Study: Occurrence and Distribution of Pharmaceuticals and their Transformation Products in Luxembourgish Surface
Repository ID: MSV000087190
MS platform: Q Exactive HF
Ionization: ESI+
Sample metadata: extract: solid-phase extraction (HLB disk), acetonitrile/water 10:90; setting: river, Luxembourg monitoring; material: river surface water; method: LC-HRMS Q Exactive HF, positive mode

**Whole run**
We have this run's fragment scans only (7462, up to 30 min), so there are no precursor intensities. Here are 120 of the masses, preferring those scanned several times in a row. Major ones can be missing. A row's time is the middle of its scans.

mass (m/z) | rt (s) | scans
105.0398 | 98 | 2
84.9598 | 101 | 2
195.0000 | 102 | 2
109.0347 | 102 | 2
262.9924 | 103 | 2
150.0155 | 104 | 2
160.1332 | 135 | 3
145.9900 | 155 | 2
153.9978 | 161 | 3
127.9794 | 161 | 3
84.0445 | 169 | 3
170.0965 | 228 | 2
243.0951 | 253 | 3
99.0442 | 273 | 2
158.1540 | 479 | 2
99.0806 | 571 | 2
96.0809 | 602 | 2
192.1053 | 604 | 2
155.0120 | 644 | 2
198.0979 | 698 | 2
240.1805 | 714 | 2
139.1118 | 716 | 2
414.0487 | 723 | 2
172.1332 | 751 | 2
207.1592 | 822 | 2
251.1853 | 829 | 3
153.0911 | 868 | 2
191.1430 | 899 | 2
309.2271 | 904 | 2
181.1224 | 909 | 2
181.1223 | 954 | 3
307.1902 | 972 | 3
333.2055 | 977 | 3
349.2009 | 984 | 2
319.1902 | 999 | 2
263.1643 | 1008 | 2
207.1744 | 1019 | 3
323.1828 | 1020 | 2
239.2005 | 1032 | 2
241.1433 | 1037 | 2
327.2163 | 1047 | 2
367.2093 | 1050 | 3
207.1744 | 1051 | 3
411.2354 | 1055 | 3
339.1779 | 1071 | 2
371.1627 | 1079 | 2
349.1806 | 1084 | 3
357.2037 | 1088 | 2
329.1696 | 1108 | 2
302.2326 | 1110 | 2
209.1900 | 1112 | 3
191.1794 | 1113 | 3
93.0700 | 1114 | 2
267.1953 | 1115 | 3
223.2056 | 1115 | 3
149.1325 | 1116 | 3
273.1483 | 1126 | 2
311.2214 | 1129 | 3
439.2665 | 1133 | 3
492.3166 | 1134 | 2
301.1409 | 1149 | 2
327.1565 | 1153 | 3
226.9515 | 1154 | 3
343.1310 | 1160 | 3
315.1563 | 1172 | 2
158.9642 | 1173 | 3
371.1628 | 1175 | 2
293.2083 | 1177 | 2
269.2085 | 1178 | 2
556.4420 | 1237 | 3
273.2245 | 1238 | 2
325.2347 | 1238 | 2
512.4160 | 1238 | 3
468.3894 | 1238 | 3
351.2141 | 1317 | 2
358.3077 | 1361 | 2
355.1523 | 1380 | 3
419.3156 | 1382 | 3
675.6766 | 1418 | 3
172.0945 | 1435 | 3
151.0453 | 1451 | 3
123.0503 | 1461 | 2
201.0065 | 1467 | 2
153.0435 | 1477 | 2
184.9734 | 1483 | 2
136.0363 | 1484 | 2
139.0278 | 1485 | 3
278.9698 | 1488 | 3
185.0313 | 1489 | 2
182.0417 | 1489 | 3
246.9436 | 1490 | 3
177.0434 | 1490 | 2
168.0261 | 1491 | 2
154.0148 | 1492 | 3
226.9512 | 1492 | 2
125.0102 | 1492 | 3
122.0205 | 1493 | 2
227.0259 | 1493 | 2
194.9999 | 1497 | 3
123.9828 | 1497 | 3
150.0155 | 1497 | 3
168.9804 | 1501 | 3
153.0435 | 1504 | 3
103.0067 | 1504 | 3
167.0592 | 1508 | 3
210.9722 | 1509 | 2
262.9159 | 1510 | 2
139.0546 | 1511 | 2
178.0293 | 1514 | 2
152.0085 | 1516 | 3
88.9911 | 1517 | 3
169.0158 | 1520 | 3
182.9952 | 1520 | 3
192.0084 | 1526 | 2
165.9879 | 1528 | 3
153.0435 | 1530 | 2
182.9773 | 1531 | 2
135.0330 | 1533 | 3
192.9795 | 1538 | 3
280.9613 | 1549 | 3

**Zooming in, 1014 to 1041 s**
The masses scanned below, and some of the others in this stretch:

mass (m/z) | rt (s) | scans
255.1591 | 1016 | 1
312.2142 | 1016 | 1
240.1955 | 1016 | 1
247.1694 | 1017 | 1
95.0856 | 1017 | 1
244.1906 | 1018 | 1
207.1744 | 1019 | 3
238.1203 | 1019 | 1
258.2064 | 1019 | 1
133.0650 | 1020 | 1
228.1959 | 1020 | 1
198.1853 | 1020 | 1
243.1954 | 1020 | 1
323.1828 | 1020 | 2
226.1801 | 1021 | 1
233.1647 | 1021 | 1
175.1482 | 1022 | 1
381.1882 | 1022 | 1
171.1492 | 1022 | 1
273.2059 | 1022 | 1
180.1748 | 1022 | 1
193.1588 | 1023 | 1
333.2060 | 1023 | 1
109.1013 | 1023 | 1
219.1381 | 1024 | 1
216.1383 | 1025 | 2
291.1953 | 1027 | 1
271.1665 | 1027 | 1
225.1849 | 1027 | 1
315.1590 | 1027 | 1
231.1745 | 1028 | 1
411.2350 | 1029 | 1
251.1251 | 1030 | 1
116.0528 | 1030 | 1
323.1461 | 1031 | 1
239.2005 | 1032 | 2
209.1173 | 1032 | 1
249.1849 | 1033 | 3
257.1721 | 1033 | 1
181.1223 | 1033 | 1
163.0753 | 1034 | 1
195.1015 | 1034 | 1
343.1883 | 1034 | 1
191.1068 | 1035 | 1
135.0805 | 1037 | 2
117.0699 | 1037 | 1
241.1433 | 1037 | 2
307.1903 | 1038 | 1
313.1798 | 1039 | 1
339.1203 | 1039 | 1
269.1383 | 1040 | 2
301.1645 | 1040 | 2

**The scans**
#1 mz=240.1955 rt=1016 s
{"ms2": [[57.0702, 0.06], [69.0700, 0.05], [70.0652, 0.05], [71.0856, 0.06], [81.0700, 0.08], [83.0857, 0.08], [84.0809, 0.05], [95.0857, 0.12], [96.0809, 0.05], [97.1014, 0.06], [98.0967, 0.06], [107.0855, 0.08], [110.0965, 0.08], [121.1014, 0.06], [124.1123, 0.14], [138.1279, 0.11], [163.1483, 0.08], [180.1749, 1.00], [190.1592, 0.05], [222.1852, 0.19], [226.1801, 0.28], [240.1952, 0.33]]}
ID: Assigned ions: 226.1801 C13H24NO2+, 222.1852 C14H24NO+, 180.1749 C12H22N+. Ion formula C14H26NO2+; adduct and structure open. (p = 0.99)

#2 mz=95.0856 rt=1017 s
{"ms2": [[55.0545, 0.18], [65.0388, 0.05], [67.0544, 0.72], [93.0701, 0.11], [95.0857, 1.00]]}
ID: Ion formula C7H11+; adduct and structure open. (p = 1.00)

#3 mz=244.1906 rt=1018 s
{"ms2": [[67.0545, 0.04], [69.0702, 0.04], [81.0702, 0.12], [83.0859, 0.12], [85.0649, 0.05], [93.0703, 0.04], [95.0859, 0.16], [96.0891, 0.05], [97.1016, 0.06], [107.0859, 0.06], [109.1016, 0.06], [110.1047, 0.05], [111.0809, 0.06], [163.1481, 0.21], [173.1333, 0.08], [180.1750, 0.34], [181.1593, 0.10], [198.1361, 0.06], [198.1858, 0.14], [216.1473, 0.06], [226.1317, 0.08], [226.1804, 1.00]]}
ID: Peaks explained: 226.1804 C13H24NO2+, 180.1750 C12H22N+, 163.1481 C12H19+. C13H26NO3+; most likely C13H25NO3 as [M+H]+. No structure assigned. (p = 0.94). Class: Fatty Acyls.
Ranked candidates for C13H25NO3 [M+H]+: 21% 13-amino-13-oxotridecanoic acid, NC(=O)CCCCCCCCCCCC(=O)O (in silico); 79% not listed

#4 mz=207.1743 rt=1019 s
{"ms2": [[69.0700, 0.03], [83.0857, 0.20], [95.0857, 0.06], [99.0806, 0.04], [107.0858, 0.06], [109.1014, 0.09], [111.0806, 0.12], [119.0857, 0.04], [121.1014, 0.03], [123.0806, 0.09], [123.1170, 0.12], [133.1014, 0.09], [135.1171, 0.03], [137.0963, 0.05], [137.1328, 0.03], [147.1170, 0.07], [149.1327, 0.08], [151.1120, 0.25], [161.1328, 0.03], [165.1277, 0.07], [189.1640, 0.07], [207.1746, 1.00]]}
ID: Fragments: 151.1120 C10H15O+, 111.0806 C7H11O+, 83.0857 C6H11+. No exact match. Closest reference: alpha-Cyperone, C=C(C)C1C=C2C(C)C(=O)CCC2(C)CC1 ([M+H]+ 219.1743), shifted by -12.0000 (-C). Likely C14H22O, observed as [M+H]+. The scaffold is a hypothesis.

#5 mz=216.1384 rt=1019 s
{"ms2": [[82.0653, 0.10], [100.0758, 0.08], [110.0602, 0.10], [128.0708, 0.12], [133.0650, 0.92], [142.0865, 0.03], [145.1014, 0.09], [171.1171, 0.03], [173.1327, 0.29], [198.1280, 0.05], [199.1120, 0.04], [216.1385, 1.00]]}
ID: Assigned ions: 173.1327 C13H17+, 133.0650 C9H9O+. C14H18NO+; most likely C14H17NO as [M+H]+. No structure assigned. (p = 0.91)

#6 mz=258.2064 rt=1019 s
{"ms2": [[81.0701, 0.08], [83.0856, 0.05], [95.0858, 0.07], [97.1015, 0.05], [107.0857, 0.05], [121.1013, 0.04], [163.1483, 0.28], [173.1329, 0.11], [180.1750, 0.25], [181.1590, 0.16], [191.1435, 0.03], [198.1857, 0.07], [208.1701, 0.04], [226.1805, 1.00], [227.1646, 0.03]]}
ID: Fragments: 226.1805 C13H24NO2+, 181.1590 C12H21O+, 180.1750 C12H22N+, 173.1329 C13H17+, 163.1483 C12H19+, 81.0701 C6H9+. C14H28NO3+; most likely C14H27NO3 as [M+H]+. No structure assigned. (p = 0.99). Class: Fatty Acyls.
Ranked candidates for C14H27NO3 [M+H]+: 9% COC(=O)CCCCCCCCCCCC(N)=O (in silico); 3% 14-amino-14-oxotetradecanoic acid, NC(=O)CCCCCCCCCCCCC(=O)O (in silico); 88% not listed

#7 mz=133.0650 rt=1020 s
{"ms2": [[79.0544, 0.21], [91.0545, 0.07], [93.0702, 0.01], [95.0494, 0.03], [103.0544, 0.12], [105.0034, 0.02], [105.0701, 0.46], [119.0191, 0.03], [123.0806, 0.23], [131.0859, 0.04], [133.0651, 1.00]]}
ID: Fragments: 105.0701 C8H9+, 103.0544 C8H7+, 91.0545 C7H7+, 79.0544 C6H7+. Ion formula C9H9O+; adduct and structure open. (p = 1.00) Class: Benzene and substituted derivatives.

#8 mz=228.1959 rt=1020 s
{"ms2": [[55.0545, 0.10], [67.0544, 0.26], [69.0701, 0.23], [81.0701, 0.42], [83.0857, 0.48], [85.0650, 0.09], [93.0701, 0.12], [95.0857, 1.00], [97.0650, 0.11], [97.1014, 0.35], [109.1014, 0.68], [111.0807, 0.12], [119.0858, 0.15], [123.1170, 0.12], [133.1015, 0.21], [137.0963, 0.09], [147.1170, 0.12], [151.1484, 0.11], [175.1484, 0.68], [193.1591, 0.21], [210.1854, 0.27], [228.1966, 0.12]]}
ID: Assigned product ions: 175.1484 C13H19+, 109.1014 C8H13+, 97.1014 C7H13+, 95.0857 C7H11+, 83.0857 C6H11+, 81.0701 C6H9+. Ion formula C13H26NO2+; adduct and structure open. (p = 1.00) Class: Fatty Acyls.

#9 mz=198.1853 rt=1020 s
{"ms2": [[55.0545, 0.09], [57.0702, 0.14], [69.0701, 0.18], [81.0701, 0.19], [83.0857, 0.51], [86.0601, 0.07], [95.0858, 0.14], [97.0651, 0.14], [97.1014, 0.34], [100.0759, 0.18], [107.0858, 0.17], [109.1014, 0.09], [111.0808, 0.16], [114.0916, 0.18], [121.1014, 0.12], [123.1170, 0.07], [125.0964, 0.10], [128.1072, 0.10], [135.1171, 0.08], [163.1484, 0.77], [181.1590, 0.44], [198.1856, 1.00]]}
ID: Assigned product ions: 181.1590 C12H21O+, 163.1484 C12H19+, 97.1014 C7H13+, 83.0857 C6H11+. Ion formula C12H24NO+; adduct and structure open. (p = 1.00)

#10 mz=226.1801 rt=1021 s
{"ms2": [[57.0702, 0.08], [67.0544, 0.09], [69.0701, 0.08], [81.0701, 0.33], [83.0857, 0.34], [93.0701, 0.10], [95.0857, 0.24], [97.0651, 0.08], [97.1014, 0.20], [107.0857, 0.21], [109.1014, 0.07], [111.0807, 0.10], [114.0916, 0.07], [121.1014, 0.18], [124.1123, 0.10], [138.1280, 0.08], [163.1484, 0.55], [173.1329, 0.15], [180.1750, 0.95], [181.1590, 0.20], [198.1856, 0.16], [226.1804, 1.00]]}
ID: Comes out with scan 3, and together they fit one molecule, C13H25NO3, as [M+H]+ there and [M+H-H2O]+ here. That would make the ion C13H24NO2+.

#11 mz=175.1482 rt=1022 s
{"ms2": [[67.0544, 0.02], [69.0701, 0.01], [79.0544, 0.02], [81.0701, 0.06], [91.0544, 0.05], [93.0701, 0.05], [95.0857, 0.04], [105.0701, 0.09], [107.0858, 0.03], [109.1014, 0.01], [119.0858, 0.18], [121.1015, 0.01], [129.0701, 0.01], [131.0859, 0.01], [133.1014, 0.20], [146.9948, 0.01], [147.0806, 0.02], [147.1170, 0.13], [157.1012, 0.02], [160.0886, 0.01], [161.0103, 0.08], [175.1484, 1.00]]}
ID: Peaks explained: 147.1170 C11H15+, 133.1014 C10H13+, 119.0858 C9H11+. Ion formula C13H19+; adduct and structure open. May be an in-source fragment. (p = 1.00)

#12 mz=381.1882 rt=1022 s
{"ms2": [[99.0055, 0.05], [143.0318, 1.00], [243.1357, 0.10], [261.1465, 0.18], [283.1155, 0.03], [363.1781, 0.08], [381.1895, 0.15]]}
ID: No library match. Tentative formulas, best first: C18H30NaO7+ 0.61. If right, neutral C18H30O7, [M+Na]+. If C18H30NaO7+: assigned product ions: 363.1781 C18H28NaO6+, 261.1465 C14H22NaO3+, 243.1357 C14H20NaO2+, 143.0318 C4H8NaO4+, 99.0055 C2H4NaO3+.

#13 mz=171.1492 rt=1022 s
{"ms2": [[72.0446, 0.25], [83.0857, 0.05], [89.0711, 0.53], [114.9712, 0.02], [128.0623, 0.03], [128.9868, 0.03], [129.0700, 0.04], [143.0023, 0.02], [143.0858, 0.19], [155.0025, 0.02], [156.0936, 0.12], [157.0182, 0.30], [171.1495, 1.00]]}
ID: Fragments: 89.0711 C3H9N2O+, 83.0857 C6H11+, 72.0446 C3H6NO+. C9H19N2O+; most likely C9H18N2O as [M+H]+. No structure assigned. (p = 0.95).
Ranked candidates for C9H18N2O [M+H]+: 31% 3-Cyclohexyl-1,1-dimethylurea, CN(C)C(=O)NC1CCCCC1; 69% not listed

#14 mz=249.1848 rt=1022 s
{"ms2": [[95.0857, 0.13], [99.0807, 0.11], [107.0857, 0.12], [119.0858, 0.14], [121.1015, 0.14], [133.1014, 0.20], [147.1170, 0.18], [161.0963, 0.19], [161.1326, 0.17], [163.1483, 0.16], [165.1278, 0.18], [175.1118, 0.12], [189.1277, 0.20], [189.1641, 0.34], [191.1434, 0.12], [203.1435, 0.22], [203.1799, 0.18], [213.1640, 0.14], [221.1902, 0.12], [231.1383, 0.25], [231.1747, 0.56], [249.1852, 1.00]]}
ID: Assigned ions: 231.1747 C16H23O+, 189.1641 C14H21+. Ion formula C16H25O2+; adduct and structure open. (p = 0.99)

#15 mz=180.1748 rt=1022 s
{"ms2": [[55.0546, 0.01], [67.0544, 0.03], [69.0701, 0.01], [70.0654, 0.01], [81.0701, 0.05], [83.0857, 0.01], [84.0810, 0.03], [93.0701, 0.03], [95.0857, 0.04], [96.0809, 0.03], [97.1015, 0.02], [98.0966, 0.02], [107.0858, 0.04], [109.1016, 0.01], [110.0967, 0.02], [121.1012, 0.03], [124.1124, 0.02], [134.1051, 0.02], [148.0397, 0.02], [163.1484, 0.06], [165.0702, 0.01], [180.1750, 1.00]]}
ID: Assigned product ions: 163.1484 C12H19+, 107.0858 C8H11+, 95.0857 C7H11+, 81.0701 C6H9+. Ion formula C12H22N+; adduct and structure open. May be an in-source fragment. (p = 1.00)

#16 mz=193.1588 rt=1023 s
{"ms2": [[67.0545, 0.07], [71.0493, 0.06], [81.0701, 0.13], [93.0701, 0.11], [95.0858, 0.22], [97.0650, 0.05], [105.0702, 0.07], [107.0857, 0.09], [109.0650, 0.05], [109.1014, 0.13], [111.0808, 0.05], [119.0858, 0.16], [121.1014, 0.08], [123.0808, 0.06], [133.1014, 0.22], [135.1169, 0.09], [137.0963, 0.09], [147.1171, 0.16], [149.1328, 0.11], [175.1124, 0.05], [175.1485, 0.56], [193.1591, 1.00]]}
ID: Peaks explained: 175.1485 C13H19+, 95.0858 C7H11+. Level 3: related to the [M+H-2H2O]+ ion of 12-Hydroxy lauric acid, O=C(O)CCCCCCCCCCCO, with +C (+12.0000 Da). Ion formula C13H21O+. The scaffold is a hypothesis.

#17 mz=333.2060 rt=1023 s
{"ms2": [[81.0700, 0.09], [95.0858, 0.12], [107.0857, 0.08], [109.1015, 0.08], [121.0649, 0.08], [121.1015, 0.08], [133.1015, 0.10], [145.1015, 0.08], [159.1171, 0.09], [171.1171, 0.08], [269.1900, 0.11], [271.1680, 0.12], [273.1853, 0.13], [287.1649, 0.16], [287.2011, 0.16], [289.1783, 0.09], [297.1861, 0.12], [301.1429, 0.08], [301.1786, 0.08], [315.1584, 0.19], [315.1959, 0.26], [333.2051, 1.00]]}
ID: Peaks explained: 315.1959 C20H27O3+, 287.2011 C19H27O2+. Ion formula C20H29O4+; adduct and structure open. (p = 1.00)

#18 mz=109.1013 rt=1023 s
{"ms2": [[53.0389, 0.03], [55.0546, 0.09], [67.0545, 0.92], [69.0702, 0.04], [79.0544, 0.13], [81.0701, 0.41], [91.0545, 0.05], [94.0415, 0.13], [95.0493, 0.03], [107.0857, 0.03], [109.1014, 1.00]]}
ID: Assigned ions: 81.0701 C6H9+, 79.0544 C6H7+, 69.0702 C5H9+, 67.0545 C5H7+, 55.0546 C4H7+. Ion formula C8H13+; adduct and structure open. (p = 1.00)

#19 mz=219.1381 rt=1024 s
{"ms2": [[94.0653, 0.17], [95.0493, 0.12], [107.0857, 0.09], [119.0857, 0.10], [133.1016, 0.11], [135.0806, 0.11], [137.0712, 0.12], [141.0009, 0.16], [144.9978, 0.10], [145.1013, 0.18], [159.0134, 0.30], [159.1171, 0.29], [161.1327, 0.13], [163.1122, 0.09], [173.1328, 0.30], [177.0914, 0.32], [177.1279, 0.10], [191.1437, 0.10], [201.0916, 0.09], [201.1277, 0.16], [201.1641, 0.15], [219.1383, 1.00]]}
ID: Fragments: 177.0914 C11H13O2+, 173.1328 C13H17+, 159.1171 C12H15+, 145.1013 C11H13+. Ion formula C14H19O2+; adduct and structure open. (p = 1.00)

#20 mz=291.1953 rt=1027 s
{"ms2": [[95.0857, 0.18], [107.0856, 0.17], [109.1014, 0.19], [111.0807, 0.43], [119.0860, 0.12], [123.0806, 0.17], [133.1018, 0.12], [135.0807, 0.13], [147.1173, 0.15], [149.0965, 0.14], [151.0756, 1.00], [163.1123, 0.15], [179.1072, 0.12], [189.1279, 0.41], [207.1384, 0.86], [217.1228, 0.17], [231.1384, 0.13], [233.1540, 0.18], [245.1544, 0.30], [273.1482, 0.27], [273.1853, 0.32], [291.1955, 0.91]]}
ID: Peaks explained: 207.1384 C13H19O2+, 189.1279 C13H17O+, 151.0756 C9H11O2+, 111.0807 C7H11O+. Ion formula C18H27O3+; adduct and structure open. (p = 0.99)

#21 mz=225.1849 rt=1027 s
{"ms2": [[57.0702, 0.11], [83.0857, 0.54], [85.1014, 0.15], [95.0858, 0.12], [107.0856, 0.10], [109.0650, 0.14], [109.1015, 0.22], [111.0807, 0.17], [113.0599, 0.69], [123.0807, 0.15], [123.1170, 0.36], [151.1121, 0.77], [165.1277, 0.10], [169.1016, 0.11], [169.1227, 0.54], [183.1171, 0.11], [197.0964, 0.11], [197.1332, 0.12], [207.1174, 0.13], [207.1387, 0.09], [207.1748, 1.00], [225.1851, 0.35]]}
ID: Fragment formulas: 207.1748 C14H23O+, 151.1121 C10H15O+. C14H25O2+; most likely C14H24O2 as [M+H]+. No structure assigned. (p = 0.75)

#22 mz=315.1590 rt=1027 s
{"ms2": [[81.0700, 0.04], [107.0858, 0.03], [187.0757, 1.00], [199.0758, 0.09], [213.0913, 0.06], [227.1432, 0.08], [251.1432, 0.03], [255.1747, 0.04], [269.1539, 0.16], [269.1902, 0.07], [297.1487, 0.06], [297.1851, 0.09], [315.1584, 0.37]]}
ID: Assigned product ions: 269.1539 C18H21O2+, 227.1432 C16H19O+, 199.0758 C13H11O2+, 187.0757 C12H11O2+. Ion formula C19H23O4+; adduct and structure open. (p = 1.00)

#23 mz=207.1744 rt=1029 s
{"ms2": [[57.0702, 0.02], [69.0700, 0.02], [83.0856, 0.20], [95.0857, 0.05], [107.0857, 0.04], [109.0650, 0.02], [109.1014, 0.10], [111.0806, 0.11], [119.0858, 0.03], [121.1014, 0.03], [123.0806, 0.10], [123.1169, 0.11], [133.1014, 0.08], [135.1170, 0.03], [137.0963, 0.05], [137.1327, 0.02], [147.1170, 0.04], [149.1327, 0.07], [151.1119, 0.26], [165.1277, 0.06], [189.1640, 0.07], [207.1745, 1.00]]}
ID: Assigned product ions: 151.1119 C10H15O+, 123.1169 C9H15+, 123.0806 C8H11O+, 111.0806 C7H11O+, 109.1014 C8H13+, 83.0856 C6H11+. Ion formula C14H23O+; adduct and structure open. (p = 1.00)

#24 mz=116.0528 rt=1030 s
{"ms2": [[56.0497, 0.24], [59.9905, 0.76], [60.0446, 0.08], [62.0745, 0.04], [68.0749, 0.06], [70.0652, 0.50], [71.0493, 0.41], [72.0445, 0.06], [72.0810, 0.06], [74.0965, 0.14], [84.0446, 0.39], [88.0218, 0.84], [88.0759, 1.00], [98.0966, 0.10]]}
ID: Fragments: 88.0218 C3H6NS+, 70.0652 C4H8N+, 59.9905 CH2NS+. C5H10NS+; most likely C5H9NS as [M+H]+. No structure assigned. (p = 0.94).
Ranked candidates for C5H9NS [M+H]+: 19% 2-isothiocyanatobutane, CCC(C)N=C=S; 9% Butyl isothiocyanate, CCCCN=C=S; 8% Isobutyl isothiocyanate, CC(C)CN=C=S; 64% not listed

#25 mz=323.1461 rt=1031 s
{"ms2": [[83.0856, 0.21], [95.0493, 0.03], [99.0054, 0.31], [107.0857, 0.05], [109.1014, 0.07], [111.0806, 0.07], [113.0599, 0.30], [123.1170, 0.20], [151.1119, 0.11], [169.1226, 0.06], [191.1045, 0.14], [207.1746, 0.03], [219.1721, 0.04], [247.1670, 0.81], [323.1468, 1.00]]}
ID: Best ion formula, uncertain: C15H24NaO6+. This scan alone may not settle the call. (p = 0.71)

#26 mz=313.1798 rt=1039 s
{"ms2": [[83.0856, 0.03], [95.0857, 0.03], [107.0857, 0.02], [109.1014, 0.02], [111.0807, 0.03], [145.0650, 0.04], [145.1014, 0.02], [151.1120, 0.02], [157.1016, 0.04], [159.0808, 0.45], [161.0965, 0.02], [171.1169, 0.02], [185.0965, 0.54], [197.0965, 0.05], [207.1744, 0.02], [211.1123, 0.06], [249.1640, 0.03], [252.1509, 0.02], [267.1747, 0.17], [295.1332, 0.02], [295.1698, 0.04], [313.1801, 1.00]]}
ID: Fragment formulas: 185.0965 C13H13O+, 159.0808 C11H11O+. Ion formula C20H25O3+; adduct and structure open. (p = 1.00) Class: Prenol lipids.

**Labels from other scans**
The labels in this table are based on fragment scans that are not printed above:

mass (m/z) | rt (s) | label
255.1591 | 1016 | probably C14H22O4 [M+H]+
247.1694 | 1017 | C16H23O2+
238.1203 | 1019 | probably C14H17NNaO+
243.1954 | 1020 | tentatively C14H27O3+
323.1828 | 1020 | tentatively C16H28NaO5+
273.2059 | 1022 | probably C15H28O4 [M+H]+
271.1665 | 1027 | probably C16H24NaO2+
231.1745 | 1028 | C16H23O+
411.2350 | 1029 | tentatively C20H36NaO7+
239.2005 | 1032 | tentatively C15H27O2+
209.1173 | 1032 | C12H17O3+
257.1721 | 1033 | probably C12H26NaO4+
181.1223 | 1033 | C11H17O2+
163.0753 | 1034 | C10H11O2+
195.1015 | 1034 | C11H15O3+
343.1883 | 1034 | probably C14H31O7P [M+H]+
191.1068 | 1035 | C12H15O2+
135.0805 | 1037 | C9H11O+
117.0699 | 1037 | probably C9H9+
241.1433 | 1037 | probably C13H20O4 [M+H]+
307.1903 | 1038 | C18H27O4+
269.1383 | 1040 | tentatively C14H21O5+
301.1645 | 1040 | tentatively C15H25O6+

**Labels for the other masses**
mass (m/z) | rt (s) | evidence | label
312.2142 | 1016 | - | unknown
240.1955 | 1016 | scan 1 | C14H26NO2+
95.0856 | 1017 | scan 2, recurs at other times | C7H11+ (perhaps background, or a peak's tail)
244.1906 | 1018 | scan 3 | probably C13H25NO3 [M+H]+
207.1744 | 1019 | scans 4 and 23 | probably C14H22O [M+H]+
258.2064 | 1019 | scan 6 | probably C14H27NO3 [M+H]+
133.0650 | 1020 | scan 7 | C9H9O+
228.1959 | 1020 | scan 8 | C13H26NO2+
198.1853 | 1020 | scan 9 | C12H24NO+
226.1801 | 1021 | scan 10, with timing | probably [M+H-H2O]+ of the molecule that gives 244.1906 (C13H25NO3)
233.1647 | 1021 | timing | probably [M+NH4]+ of the molecule that gives 216.1383 (C14H17NO)
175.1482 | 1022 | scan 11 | C13H19+
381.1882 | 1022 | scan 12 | unknown
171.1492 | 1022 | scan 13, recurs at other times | probably C9H18N2O [M+H]+ (perhaps background, or a peak's tail)
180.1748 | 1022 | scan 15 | C12H22N+
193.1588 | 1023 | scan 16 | C13H21O+
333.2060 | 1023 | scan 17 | C20H29O4+
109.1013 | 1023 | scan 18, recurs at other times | C8H13+ (perhaps background, or a peak's tail)
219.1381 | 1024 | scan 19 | C14H19O2+
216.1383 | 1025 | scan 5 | probably C14H17NO [M+H]+
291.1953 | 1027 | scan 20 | C18H27O3+
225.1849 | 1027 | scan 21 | probably C14H24O2 [M+H]+
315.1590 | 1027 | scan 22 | C19H23O4+
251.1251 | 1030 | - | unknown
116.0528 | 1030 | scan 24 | probably C5H9NS [M+H]+
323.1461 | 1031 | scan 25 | tentatively C15H24NaO6+
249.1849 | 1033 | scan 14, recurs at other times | C16H25O2+ (perhaps background, or a peak's tail)
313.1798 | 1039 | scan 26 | C20H25O3+
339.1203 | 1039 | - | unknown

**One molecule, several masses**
- At 1018 s, 2 masses probably come from one molecule, C13H25NO3: 244.1906 [M+H]+ and 226.1801 [M+H-H2O]+.
- At 1025 s, 2 masses probably come from one molecule, C14H17NO: 216.1383 [M+H]+ and 233.1647 [M+NH4]+.